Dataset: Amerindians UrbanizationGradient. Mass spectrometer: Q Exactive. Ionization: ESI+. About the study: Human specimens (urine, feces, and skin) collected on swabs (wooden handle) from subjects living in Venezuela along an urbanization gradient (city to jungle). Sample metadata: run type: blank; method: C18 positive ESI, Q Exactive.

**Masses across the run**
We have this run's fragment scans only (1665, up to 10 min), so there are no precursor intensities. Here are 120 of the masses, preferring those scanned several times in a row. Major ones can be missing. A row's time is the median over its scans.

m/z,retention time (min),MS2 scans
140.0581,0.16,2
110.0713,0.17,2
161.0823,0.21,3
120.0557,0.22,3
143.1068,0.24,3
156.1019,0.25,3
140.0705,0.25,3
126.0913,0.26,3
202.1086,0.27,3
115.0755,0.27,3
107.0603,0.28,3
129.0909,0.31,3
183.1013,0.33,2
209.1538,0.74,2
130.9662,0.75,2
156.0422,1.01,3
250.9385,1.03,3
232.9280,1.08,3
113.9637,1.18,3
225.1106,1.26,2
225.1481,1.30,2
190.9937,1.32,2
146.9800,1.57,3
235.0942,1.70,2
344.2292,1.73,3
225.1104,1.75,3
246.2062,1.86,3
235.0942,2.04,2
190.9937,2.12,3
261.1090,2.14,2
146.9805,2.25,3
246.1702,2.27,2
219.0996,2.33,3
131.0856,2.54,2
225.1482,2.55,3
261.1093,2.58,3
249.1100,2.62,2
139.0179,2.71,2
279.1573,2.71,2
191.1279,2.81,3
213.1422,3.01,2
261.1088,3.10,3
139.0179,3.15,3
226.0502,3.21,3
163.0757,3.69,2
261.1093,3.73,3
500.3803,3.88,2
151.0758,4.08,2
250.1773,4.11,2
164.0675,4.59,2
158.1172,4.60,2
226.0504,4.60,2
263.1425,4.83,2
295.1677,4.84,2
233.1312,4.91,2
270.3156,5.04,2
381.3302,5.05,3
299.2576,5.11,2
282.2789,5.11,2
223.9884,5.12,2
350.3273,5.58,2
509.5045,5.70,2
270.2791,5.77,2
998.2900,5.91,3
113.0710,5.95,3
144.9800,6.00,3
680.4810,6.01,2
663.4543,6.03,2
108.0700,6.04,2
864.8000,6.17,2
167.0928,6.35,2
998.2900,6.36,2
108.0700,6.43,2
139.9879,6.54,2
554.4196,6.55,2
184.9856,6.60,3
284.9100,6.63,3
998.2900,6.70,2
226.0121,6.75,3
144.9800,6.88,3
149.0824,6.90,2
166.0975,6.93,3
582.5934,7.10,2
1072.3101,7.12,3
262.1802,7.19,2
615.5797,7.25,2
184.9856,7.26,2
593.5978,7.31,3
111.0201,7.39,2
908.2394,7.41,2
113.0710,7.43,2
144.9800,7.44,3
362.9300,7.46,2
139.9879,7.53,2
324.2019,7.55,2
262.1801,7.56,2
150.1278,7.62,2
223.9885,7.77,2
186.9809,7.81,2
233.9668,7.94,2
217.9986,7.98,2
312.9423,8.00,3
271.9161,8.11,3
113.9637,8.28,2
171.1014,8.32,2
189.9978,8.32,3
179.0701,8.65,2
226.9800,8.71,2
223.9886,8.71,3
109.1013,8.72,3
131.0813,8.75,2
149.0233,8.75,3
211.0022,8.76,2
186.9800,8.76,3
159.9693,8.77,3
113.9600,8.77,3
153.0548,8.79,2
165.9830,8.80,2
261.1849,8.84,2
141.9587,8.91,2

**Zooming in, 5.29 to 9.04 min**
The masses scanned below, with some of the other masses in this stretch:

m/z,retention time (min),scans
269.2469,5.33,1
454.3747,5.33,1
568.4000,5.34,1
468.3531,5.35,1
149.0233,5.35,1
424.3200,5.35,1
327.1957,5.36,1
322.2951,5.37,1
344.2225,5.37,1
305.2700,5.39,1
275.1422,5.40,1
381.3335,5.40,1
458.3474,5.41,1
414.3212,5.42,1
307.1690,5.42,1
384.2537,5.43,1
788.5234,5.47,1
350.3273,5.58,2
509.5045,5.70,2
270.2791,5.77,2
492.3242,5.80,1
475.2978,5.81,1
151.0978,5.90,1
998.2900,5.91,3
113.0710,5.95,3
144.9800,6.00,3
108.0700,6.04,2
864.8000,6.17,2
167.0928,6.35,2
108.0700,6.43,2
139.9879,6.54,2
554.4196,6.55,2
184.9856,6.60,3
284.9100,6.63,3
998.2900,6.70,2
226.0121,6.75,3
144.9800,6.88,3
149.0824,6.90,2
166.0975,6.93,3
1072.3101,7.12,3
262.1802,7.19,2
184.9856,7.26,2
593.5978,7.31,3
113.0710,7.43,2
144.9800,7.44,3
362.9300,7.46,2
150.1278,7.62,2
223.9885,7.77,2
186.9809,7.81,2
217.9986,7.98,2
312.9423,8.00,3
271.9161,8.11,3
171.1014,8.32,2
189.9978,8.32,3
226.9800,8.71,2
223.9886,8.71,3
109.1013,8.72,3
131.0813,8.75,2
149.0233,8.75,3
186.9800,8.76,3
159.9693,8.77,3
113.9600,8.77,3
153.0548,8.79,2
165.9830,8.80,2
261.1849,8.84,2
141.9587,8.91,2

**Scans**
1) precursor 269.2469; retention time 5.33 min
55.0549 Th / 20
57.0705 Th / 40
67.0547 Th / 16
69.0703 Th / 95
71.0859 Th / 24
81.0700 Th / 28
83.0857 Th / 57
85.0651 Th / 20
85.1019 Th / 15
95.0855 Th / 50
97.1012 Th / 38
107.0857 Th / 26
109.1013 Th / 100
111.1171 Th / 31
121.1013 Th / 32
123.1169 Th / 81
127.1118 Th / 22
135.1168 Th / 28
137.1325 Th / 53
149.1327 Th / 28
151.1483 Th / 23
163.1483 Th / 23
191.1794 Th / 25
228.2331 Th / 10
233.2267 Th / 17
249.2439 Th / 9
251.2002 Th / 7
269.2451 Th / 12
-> Ion C17H33O2+, likely [M+H]+ of C17H32O2; structure open.
Assigned peaks: 55.0549 C4H7+ | 57.0705 C4H9+ | 67.0547 C5H7+ | 69.0703 C5H9+ | 71.0859 C5H11+ | 81.0700 C6H9+ | 83.0857 C6H11+ | 85.0651 C5H9O+ | 85.1019 C6H13+ | 95.0855 C7H11+ | 97.1012 C7H13+ | 107.0857 C8H11+ | 109.1013 C8H13+ | 111.1171 C8H15+ | 121.1013 C9H13+ | 123.1169 C9H15+ | 127.1118 C8H15O+ | 135.1168 C10H15+ | 137.1325 C10H17+ | 151.1483 C11H19+ | 191.1794 C14H23+ | 233.2267 C17H29+ (loss of 2 H2O) | 269.2451 C17H33O2+ (precursor)
Structure candidates for C17H32O2 [M+H]+, most likely first: CC(O)CC1C(C)(O)CCC2C(C)(C)CCCC21C, p=0.16 | not listed, p=0.84

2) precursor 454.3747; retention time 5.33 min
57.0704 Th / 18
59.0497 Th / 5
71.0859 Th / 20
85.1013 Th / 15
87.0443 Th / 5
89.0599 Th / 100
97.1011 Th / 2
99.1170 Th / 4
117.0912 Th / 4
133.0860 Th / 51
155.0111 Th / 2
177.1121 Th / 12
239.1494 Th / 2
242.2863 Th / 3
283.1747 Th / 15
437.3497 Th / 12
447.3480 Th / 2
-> [M+NH4]+ of C23H48O7; a weak lead is CCCCCCCCCCCOCCOCCOCCOCCOCCOCCO or something close to it. Likely class: Organooxygen compounds.
Assigned peaks: 57.0704 C4H9+ | 59.0497 C3H7O+ | 71.0859 C5H11+ | 85.1013 C6H13+ | 87.0443 C4H7O2+ | 89.0599 C4H9O2+ | 133.0860 C6H13O3+ | 177.1121 C8H17O4+ | 283.1747 C12H27O7+ | 437.3497 C23H49O7+ (loss of NH3)

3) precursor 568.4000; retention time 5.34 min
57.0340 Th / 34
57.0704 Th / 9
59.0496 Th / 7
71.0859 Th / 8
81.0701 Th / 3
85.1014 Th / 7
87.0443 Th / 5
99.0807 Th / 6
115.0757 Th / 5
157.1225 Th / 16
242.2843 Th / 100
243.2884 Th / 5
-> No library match. Candidate ion formulas, none certain: C35H54NO5+ 0.71. Assuming C35H54NO5+: peaks explained: 242.2843 C16H36N+, 157.1225 C9H17O2+, 115.0757 C6H11O2+, 99.0807 C6H11O+, 87.0443 C4H7O2+, 85.1014 C6H13+, 71.0859 C5H11+, 59.0496 C3H7O+, 57.0704 C4H9+, 57.0340 C3H5O+.

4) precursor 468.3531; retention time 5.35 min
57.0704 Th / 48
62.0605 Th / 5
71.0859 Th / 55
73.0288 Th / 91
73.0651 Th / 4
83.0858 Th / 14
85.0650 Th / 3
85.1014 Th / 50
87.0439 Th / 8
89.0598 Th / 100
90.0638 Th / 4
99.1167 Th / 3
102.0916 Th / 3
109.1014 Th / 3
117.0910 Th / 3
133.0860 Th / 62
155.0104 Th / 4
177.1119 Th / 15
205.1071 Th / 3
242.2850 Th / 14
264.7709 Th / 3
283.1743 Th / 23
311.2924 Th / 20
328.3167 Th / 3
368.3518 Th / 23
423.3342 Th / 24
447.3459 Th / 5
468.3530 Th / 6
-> Ion C23H50NO8+, likely [M+NH4]+ of C23H46O8; structure open.
Assigned peaks: 57.0704 C4H9+ | 71.0859 C5H11+ | 73.0288 C3H5O2+ | 83.0858 C6H11+ | 85.1014 C6H13+ | 87.0439 C4H7O2+ | 89.0598 C4H9O2+ | 133.0860 C6H13O3+ | 177.1119 C8H17O4+ | 242.2850 C16H36N+ | 283.1743 C12H27O7+ | 423.3342 C22H47O7+ (loss of CH3NO) | 468.3530 C23H50NO8+ (precursor)
Structure candidates for C23H46O8 [M+NH4]+, most likely first: CCCCCCCCCCOCCOCCOCCOCCOCCOCCOC=O (in silico), p=0.19 | not listed, p=0.81

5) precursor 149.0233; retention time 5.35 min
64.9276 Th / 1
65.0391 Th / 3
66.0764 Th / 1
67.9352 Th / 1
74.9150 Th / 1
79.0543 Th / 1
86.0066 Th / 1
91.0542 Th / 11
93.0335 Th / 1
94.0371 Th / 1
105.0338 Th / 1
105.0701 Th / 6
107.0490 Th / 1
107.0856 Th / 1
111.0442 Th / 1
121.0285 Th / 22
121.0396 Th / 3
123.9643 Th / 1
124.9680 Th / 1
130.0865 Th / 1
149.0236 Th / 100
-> Composition C8H5O3+; not identified further.
Assigned peaks: 65.0391 C5H5+ (loss of C3O3) | 93.0335 C6H5O+ (loss of C2O2) | 105.0338 C7H5O+ (loss of CO2) | 121.0285 C7H5O2+ (loss of CO) | 149.0236 C8H5O3+ (precursor)

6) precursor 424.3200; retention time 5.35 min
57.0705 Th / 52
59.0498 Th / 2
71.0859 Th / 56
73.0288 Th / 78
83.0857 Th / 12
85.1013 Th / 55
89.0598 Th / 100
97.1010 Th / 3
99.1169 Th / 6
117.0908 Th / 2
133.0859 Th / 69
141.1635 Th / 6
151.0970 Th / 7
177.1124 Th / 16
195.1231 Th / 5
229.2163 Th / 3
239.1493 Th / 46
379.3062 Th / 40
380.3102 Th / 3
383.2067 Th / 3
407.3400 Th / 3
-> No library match. Formula: undetermined. Low-mass fragments fit 141.1635 C10H21+, 99.1169 C7H15+, 89.0598 C4H9O2+, 85.1013 C6H13+, 83.0857 C6H11+, 73.0288 C3H5O2+, 71.0859 C5H11+, 57.0705 C4H9+. Possible markers: 89.0598 (polyethylene glycol unit).

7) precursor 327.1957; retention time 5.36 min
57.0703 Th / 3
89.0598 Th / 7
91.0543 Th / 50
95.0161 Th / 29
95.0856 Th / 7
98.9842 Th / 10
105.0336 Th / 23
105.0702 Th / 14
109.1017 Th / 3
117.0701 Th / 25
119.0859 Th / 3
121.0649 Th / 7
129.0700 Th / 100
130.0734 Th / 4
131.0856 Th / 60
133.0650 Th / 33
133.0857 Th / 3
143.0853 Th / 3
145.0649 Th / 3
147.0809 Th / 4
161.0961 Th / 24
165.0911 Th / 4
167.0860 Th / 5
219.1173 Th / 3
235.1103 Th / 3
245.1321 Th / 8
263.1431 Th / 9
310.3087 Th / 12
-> Tentative composition C21H27O3+. A better scan would help confirm this.
Assigned peaks: 91.0543 C7H7+ | 95.0856 C7H11+ | 105.0336 C7H5O+ | 105.0702 C8H9+ | 117.0701 C9H9+ | 121.0649 C8H9O+ | 129.0700 C10H9+ | 131.0856 C10H11+ | 133.0650 C9H9O+ | 147.0809 C10H11O+ | 161.0961 C11H13O+ | 165.0911 C10H13O2+ | 167.0860 C13H11+ | 245.1321 C19H17+ | 263.1431 C19H19O+
Structure candidates for C21H26O3 [M+H]+, most likely first: Moxestrol, C#CC1(O)CCC2C3CCc4cc(O)ccc4C3C(OC)CC21C, p=0.23 | not listed, p=0.77

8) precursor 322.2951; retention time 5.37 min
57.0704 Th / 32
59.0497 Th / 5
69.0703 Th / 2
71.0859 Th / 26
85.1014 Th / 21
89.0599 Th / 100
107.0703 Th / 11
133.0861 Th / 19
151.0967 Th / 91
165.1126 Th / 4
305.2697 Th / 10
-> Likely 2-[2-(2-undecoxyethoxy)ethoxy]ethanol, CCCCCCCCCCCOCCOCCOCCO or a close isomer (C17H36O4, [M+NH4]+). Likely class: Organooxygen compounds.
Assigned peaks: 57.0704 C4H9+ | 59.0497 C3H7O+ | 71.0859 C5H11+ | 85.1014 C6H13+ | 107.0703 C4H11O3+ | 151.0967 C6H15O4+ | 165.1126 C7H17O4+ | 305.2697 C17H37O4+ (loss of NH3)

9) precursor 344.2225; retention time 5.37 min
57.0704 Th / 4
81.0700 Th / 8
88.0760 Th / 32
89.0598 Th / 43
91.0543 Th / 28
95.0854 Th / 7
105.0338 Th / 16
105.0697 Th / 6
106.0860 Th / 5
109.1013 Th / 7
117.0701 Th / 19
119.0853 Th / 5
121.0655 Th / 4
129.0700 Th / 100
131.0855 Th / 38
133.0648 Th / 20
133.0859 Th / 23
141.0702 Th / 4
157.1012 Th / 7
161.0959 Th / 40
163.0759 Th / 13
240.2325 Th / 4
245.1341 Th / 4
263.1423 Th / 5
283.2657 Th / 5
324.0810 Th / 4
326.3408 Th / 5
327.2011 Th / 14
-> Composition C21H30NO3+; not identified further.
Assigned peaks: 57.0704 C4H9+ | 81.0700 C6H9+ | 91.0543 C7H7+ | 95.0854 C7H11+ | 105.0338 C7H5O+ | 105.0697 C8H9+ | 109.1013 C8H13+ | 117.0701 C9H9+ | 119.0853 C9H11+ | 121.0655 C8H9O+ | 129.0700 C10H9+ | 131.0855 C10H11+ | 133.0648 C9H9O+ | 141.0702 C11H9+ | 157.1012 C12H13+ | 161.0959 C11H13O+ | 163.0759 C10H11O2+ | 245.1341 C19H17+ | 263.1423 C19H19O+

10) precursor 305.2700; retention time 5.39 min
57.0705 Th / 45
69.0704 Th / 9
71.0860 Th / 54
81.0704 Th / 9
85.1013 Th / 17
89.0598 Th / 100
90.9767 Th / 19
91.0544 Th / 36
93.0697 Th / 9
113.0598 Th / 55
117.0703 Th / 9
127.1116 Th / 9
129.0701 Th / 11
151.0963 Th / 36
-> Comes out with scan 8, and the two masses fit one molecule, C17H36O4, as [M+NH4]+ there and [M+H]+ here. So this ion is probably C17H37O4+.
Assigned peaks: 57.0705 C4H9+ | 69.0704 C5H9+ | 71.0860 C5H11+ | 81.0704 C6H9+ | 85.1013 C6H13+ | 91.0544 C7H7+ | 93.0697 C7H9+ | 113.0598 C6H9O2+ | 127.1116 C8H15O+ | 151.0963 C6H15O4+
Structure candidates for C17H36O4 [M+H]+, most likely first: 2-[2-(2-undecoxyethoxy)ethoxy]ethanol, CCCCCCCCCCCOCCOCCOCCO, p=0.44 | 2-[2-[2-(8-methyldecoxy)ethoxy]ethoxy]ethanol, CCC(C)CCCCCCCOCCOCCOCCO, p=0.05 | not listed, p=0.51

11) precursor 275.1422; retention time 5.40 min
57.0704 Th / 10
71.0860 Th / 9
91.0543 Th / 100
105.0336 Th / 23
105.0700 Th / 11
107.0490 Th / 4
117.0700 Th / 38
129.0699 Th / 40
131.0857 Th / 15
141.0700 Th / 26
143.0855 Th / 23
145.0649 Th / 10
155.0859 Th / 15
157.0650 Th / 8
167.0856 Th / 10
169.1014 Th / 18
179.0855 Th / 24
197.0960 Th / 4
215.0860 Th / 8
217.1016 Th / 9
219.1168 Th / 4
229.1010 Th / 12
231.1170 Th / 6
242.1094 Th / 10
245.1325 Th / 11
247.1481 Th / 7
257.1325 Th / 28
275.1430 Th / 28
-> Ion C20H19O+, likely [M+H]+ of C20H18O; structure open.
Assigned peaks: 57.0704 C4H9+ | 71.0860 C5H11+ | 91.0543 C7H7+ | 105.0336 C7H5O+ | 105.0700 C8H9+ | 117.0700 C9H9+ | 129.0699 C10H9+ | 131.0857 C10H11+ | 141.0700 C11H9+ | 143.0855 C11H11+ | 145.0649 C10H9O+ | 155.0859 C12H11+ | 157.0650 C11H9O+ | 167.0856 C13H11+ | 169.1014 C13H13+ | 179.0855 C14H11+ (loss of C6H8O) | 197.0960 C14H13O+ (loss of C6H6) | 215.0860 C17H11+ (loss of C3H8O) | 217.1016 C17H13+ (loss of C3H6O) | 229.1010 C18H13+ (loss of C2H6O) | 231.1170 C18H15+ (loss of C2H4O) | 242.1094 C19H14+• | 245.1325 C19H17+ (loss of CH2O) | 247.1481 C19H19+ (loss of CO) | 257.1325 C20H17+ (loss of H2O) | 275.1430 C20H19O+ (precursor)

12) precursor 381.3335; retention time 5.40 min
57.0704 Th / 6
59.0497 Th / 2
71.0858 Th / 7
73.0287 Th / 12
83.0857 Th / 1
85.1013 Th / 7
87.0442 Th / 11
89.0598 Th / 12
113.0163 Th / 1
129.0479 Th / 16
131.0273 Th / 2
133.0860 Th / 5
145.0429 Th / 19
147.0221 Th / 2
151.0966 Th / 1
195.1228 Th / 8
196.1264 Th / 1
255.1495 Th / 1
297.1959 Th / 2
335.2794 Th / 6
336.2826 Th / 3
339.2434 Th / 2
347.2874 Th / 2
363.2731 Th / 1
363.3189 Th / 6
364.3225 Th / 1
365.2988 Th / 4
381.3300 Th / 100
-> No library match. Formula: undetermined. Low-mass fragments fit 89.0598 C4H9O2+, 87.0442 C4H7O2+, 85.1013 C6H13+, 73.0287 C3H5O2+, 71.0858 C5H11+, 59.0497 C3H7O+, 57.0704 C4H9+. Possible markers: 89.0598 (polyethylene glycol unit).

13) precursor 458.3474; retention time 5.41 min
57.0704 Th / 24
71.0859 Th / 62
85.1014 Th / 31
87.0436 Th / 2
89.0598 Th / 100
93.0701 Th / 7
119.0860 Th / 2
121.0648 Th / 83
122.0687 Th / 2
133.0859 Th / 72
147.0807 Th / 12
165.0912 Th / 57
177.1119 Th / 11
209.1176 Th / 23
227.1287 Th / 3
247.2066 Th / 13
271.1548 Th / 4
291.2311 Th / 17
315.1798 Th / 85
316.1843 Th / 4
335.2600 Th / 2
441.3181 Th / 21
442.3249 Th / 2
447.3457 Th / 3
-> Ion C25H48NO6+, likely [M+NH4]+ of C25H44O6; structure open. Likely class: Benzene and substituted derivatives.
Assigned peaks: 57.0704 C4H9+ | 71.0859 C5H11+ | 85.1014 C6H13+ | 93.0701 C7H9+ | 121.0648 C8H9O+ | 147.0807 C10H11O+ | 165.0912 C10H13O2+ | 209.1176 C12H17O3+ | 247.2066 C17H27O+ | 315.1798 C16H27O6+
Structure candidates for C25H44O6 [M+NH4]+, most likely first: CCCCCCC(C)(C)c1ccc(OCCOCCOCCOCCOCCO)cc1, p=0.28 | CCCCCCCCCc1ccc(OCCOCCOCCOCCOCCO)cc1, p=0.14 | not listed, p=0.58

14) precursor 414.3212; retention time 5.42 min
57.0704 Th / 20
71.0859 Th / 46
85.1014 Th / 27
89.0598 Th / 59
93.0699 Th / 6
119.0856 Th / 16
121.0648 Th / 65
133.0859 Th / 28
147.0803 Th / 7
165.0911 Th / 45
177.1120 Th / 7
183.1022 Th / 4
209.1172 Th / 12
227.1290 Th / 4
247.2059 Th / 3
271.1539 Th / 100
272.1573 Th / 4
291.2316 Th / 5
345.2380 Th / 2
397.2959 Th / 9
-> [M+NH4]+ of C23H40O5; a weak lead is nonoxynol 4, CCCCCCCCCc1ccc(OCCOCCOCCOCCO)cc1 or something close to it.
Assigned peaks: 57.0704 C4H9+ | 71.0859 C5H11+ | 85.1014 C6H13+ | 93.0699 C7H9+ | 119.0856 C9H11+ | 121.0648 C8H9O+ | 147.0803 C10H11O+ | 165.0911 C10H13O2+ | 183.1022 C10H15O3+ | 209.1172 C12H17O3+ | 227.1290 C12H19O4+ | 271.1539 C14H23O5+ | 397.2959 C23H41O5+ (loss of NH3)

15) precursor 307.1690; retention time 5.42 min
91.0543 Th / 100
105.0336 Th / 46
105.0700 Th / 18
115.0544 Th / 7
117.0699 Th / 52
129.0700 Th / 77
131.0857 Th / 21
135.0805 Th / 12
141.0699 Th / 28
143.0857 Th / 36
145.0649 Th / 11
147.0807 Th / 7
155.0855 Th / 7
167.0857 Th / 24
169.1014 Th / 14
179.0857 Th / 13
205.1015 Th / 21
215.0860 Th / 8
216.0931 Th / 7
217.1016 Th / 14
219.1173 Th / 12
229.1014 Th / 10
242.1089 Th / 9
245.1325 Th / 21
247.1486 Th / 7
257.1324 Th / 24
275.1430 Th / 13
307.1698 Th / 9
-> Ion C21H23O2+, likely [M+H]+ of C21H22O2; structure open.
Assigned peaks: 91.0543 C7H7+ | 105.0336 C7H5O+ | 105.0700 C8H9+ | 115.0544 C9H7+ | 117.0699 C9H9+ | 129.0700 C10H9+ | 131.0857 C10H11+ | 135.0805 C9H11O+ | 141.0699 C11H9+ | 143.0857 C11H11+ | 145.0649 C10H9O+ | 147.0807 C10H11O+ | 155.0855 C12H11+ | 167.0857 C13H11+ | 169.1014 C13H13+ | 179.0857 C14H11+ | 205.1015 C16H13+ | 217.1016 C17H13+ (loss of C4H10O2) | 219.1173 C17H15+ (loss of C4H8O2) | 229.1014 C18H13+ | 245.1325 C19H17+ (loss of C2H6O2) | 247.1486 C19H19+ (loss of C2H4O2) | 257.1324 C20H17+ | 275.1430 C20H19O+ (loss of CH4O) | 307.1698 C21H23O2+ (precursor)

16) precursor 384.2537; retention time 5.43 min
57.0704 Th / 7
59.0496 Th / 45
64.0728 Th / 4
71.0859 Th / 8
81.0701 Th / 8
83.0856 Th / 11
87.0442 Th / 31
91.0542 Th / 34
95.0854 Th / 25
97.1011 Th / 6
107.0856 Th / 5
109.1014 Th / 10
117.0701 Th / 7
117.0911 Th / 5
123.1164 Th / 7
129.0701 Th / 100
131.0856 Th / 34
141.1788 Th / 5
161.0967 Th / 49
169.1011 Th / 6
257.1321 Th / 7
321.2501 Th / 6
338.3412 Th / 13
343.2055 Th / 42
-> Ion C24H34NO3+, likely [M+NH4]+ of C24H30O3; structure open.
Assigned peaks: 57.0704 C4H9+ | 59.0496 C3H7O+ | 71.0859 C5H11+ | 81.0701 C6H9+ | 83.0856 C6H11+ | 87.0442 C4H7O2+ | 91.0542 C7H7+ | 95.0854 C7H11+ | 97.1011 C7H13+ | 107.0856 C8H11+ | 109.1014 C8H13+ | 117.0701 C9H9+ | 117.0911 C6H13O2+ | 123.1164 C9H15+ | 129.0701 C10H9+ | 131.0856 C10H11+ | 161.0967 C11H13O+ | 169.1011 C13H13+

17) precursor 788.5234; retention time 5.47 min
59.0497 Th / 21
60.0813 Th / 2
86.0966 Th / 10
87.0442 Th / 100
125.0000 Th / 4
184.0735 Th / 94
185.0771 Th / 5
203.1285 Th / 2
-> The ion is best explained as C45H75NO8P+.
Assigned peaks: 59.0497 C3H7O+ | 86.0966 C5H12N+ | 87.0442 C4H7O2+ | 125.0000 C2H6O4P+ | 184.0735 C5H15NO4P+

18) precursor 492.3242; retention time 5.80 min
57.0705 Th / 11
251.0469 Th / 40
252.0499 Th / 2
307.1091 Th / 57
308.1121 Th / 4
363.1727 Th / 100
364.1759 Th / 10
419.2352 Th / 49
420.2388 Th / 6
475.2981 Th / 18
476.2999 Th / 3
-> [M+NH4]+ of C28H43O4P; best candidate, uncertain: bis(2,4-ditert-butylphenyl) hydrogen phosphate, CC(C)(C)c1ccc(OP(=O)(O)Oc2ccc(C(C)(C)C)cc2C(C)(C)C)c(C(C)(C)C)c1. Likely class: Organic phosphoric acids and derivatives.
Assigned peaks: 57.0705 C4H9+ | 251.0469 C12H12O4P+ | 307.1091 C16H20O4P+ | 363.1727 C20H28O4P+ | 419.2352 C24H36O4P+ (loss of C4H11N) | 475.2981 C28H44O4P+ (loss of NH3)
Structure candidates for C28H43O4P [M+NH4]+, most likely first: bis(2,4-ditert-butylphenyl) hydrogen phosphate, CC(C)(C)c1ccc(OP(=O)(O)Oc2ccc(C(C)(C)C)cc2C(C)(C)C)c(C(C)(C)C)c1, p=0.64 | bis(2,6-ditert-butylphenyl) hydrogen phosphate, CC(C)(C)c1cccc(C(C)(C)C)c1OP(=O)(O)Oc1c(C(C)(C)C)cccc1C(C)(C)C, p=0.04 | bis(3,5-ditert-butylphenyl) hydrogen phosphate, CC(C)(C)c1cc(OP(=O)(O)Oc2cc(C(C)(C)C)cc(C(C)(C)C)c2)cc(C(C)(C)C)c1, p=0.03 | not listed, p=0.29

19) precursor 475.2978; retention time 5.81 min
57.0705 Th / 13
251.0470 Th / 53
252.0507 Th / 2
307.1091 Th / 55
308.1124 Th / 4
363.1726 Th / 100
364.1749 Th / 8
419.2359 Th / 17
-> Comes out with scan 18, and the two masses fit one molecule, C28H43O4P, as [M+NH4]+ there and [M+H]+ here. So this ion is probably C28H44O4P+.
Assigned peaks: 57.0705 C4H9+ | 251.0470 C12H12O4P+ | 307.1091 C16H20O4P+ | 363.1726 C20H28O4P+ | 419.2359 C24H36O4P+ (loss of C4H8)

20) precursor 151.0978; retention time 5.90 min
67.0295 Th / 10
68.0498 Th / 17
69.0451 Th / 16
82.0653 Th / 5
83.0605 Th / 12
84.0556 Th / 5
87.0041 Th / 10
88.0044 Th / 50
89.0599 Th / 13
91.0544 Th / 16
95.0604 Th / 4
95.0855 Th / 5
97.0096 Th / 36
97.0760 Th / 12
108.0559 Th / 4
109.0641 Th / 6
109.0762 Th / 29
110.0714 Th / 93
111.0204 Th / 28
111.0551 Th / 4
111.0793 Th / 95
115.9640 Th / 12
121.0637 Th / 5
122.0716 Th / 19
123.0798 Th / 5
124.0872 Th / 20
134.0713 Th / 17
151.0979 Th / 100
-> Composition C7H11N4+; not identified further.
Assigned peaks: 67.0295 C3H3N2+ (loss of C4H8N2) | 68.0498 C4H6N+ (loss of C3H5N3) | 69.0451 C3H5N2+ (loss of C4H6N2) | 82.0653 C5H8N+ (loss of C2H3N3) | 83.0605 C4H7N2+ (loss of C3H4N2) | 84.0556 C3H6N3+ (loss of C4H5N) | 95.0604 C5H7N2+ (loss of C2H4N2) | 97.0760 C5H9N2+ (loss of C2H2N2) | 108.0559 C5H6N3+ (loss of C2H5N) | 109.0762 C6H9N2+ (loss of CH2N2) | 110.0714 C5H8N3+ (loss of C2H3N) | 122.0716 C6H8N3+ (loss of CH3N) | 124.0872 C6H10N3+ (loss of HCN) | 134.0713 C7H8N3+ (loss of NH3) | 151.0979 C7H11N4+ (precursor)

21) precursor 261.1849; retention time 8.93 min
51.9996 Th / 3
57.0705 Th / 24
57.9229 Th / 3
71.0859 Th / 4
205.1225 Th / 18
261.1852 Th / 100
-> Ion C17H25O2+, likely [M+H]+ of C17H24O2; structure open.
Assigned peaks: 57.0705 C4H9+ | 71.0859 C5H11+ | 205.1225 C13H17O2+ (loss of C4H8) | 261.1852 C17H25O2+ (precursor)

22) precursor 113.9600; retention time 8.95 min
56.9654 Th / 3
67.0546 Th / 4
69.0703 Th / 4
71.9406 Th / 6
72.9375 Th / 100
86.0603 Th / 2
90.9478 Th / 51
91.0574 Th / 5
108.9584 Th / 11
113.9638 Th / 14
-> Likely inorganic or metal-containing ion. A better scan would help confirm this.

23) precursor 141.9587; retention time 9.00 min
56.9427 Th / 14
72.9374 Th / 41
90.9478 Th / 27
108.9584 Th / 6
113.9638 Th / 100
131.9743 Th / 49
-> Likely inorganic or metal-containing ion.

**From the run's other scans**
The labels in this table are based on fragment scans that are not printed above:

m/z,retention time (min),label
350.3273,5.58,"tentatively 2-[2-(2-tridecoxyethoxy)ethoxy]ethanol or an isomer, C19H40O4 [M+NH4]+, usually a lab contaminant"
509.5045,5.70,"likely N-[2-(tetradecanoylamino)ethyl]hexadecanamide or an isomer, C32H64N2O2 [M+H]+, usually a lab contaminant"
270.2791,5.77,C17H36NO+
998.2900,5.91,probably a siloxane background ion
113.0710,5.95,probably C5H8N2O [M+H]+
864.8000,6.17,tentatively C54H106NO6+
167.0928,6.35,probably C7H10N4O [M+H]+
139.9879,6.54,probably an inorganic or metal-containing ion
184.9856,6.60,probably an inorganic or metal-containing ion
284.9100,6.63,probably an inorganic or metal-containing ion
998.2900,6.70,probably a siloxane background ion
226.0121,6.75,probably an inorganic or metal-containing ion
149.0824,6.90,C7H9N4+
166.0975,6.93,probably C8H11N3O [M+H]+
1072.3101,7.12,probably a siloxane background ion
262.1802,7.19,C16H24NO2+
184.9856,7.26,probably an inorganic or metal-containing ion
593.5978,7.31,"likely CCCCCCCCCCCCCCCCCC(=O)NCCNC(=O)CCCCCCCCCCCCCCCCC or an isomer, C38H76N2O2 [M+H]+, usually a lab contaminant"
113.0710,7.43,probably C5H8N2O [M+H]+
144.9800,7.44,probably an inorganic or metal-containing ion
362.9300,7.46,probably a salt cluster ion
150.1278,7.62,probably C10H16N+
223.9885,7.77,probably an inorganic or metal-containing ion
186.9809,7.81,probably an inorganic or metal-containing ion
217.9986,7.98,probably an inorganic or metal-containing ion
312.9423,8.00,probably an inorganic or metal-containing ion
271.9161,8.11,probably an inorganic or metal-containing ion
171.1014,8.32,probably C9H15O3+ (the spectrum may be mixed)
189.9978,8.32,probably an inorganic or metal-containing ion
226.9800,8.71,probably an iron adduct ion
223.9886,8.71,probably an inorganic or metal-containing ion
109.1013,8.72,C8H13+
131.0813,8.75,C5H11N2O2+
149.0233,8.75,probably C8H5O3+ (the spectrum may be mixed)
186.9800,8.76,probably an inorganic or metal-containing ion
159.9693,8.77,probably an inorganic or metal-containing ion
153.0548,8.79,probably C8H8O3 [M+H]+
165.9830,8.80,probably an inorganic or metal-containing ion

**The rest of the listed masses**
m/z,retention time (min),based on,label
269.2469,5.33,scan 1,probably C17H32O2 [M+H]+
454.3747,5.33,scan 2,"tentatively CCCCCCCCCCCOCCOCCOCCOCCOCCOCCO or an isomer, C23H48O7 [M+NH4]+, usually a lab contaminant"
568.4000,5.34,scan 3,not assigned
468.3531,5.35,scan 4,probably C23H46O8 [M+NH4]+
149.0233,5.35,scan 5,C8H5O3+
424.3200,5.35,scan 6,not assigned
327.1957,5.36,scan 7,tentatively C21H27O3+
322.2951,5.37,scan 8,"likely 2-[2-(2-undecoxyethoxy)ethoxy]ethanol or an isomer, C17H36O4 [M+NH4]+, usually a lab contaminant"
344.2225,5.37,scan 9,C21H30NO3+
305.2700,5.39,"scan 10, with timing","probably [M+H]+ of the molecule that gives 322.2951 (likely 2-[2-(2-undecoxyethoxy)ethoxy]ethanol or an isomer), usually a lab contaminant"
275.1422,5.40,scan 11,probably C20H18O [M+H]+
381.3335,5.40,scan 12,not assigned
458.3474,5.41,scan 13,probably C25H44O6 [M+NH4]+
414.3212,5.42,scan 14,"tentatively nonoxynol 4 or an isomer, C23H40O5 [M+NH4]+, usually a lab contaminant"
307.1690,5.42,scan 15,probably C21H22O2 [M+H]+
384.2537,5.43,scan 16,probably C24H30O3 [M+NH4]+
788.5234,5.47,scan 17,C45H75NO8P+
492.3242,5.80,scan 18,"tentatively bis(2,4-ditert-butylphenyl) hydrogen phosphate, C28H43O4P [M+NH4]+, usually a lab contaminant"
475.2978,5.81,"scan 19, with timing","probably [M+H]+ of the molecule that gives 492.3242 (C28H43O4P), usually a lab contaminant"
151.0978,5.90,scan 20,C7H11N4+
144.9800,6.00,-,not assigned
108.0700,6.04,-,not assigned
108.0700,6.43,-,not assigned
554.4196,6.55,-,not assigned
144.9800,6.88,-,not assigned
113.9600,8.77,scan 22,probably an inorganic or metal-containing ion
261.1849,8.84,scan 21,probably C17H24O2 [M+H]+
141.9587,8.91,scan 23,probably an inorganic or metal-containing ion

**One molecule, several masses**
- At 5.37 min, 2 masses probably come from one molecule, likely 2-[2-(2-undecoxyethoxy)ethoxy]ethanol or an isomer (C17H36O4), usually a lab contaminant: 322.2951 [M+NH4]+ and 305.2700 [M+H]+.
- At 5.80 min, 2 masses probably come from one molecule, tentatively bis(2,4-ditert-butylphenyl) hydrogen phosphate (C28H43O4P), usually a lab contaminant: 492.3242 [M+NH4]+ and 475.2978 [M+H]+.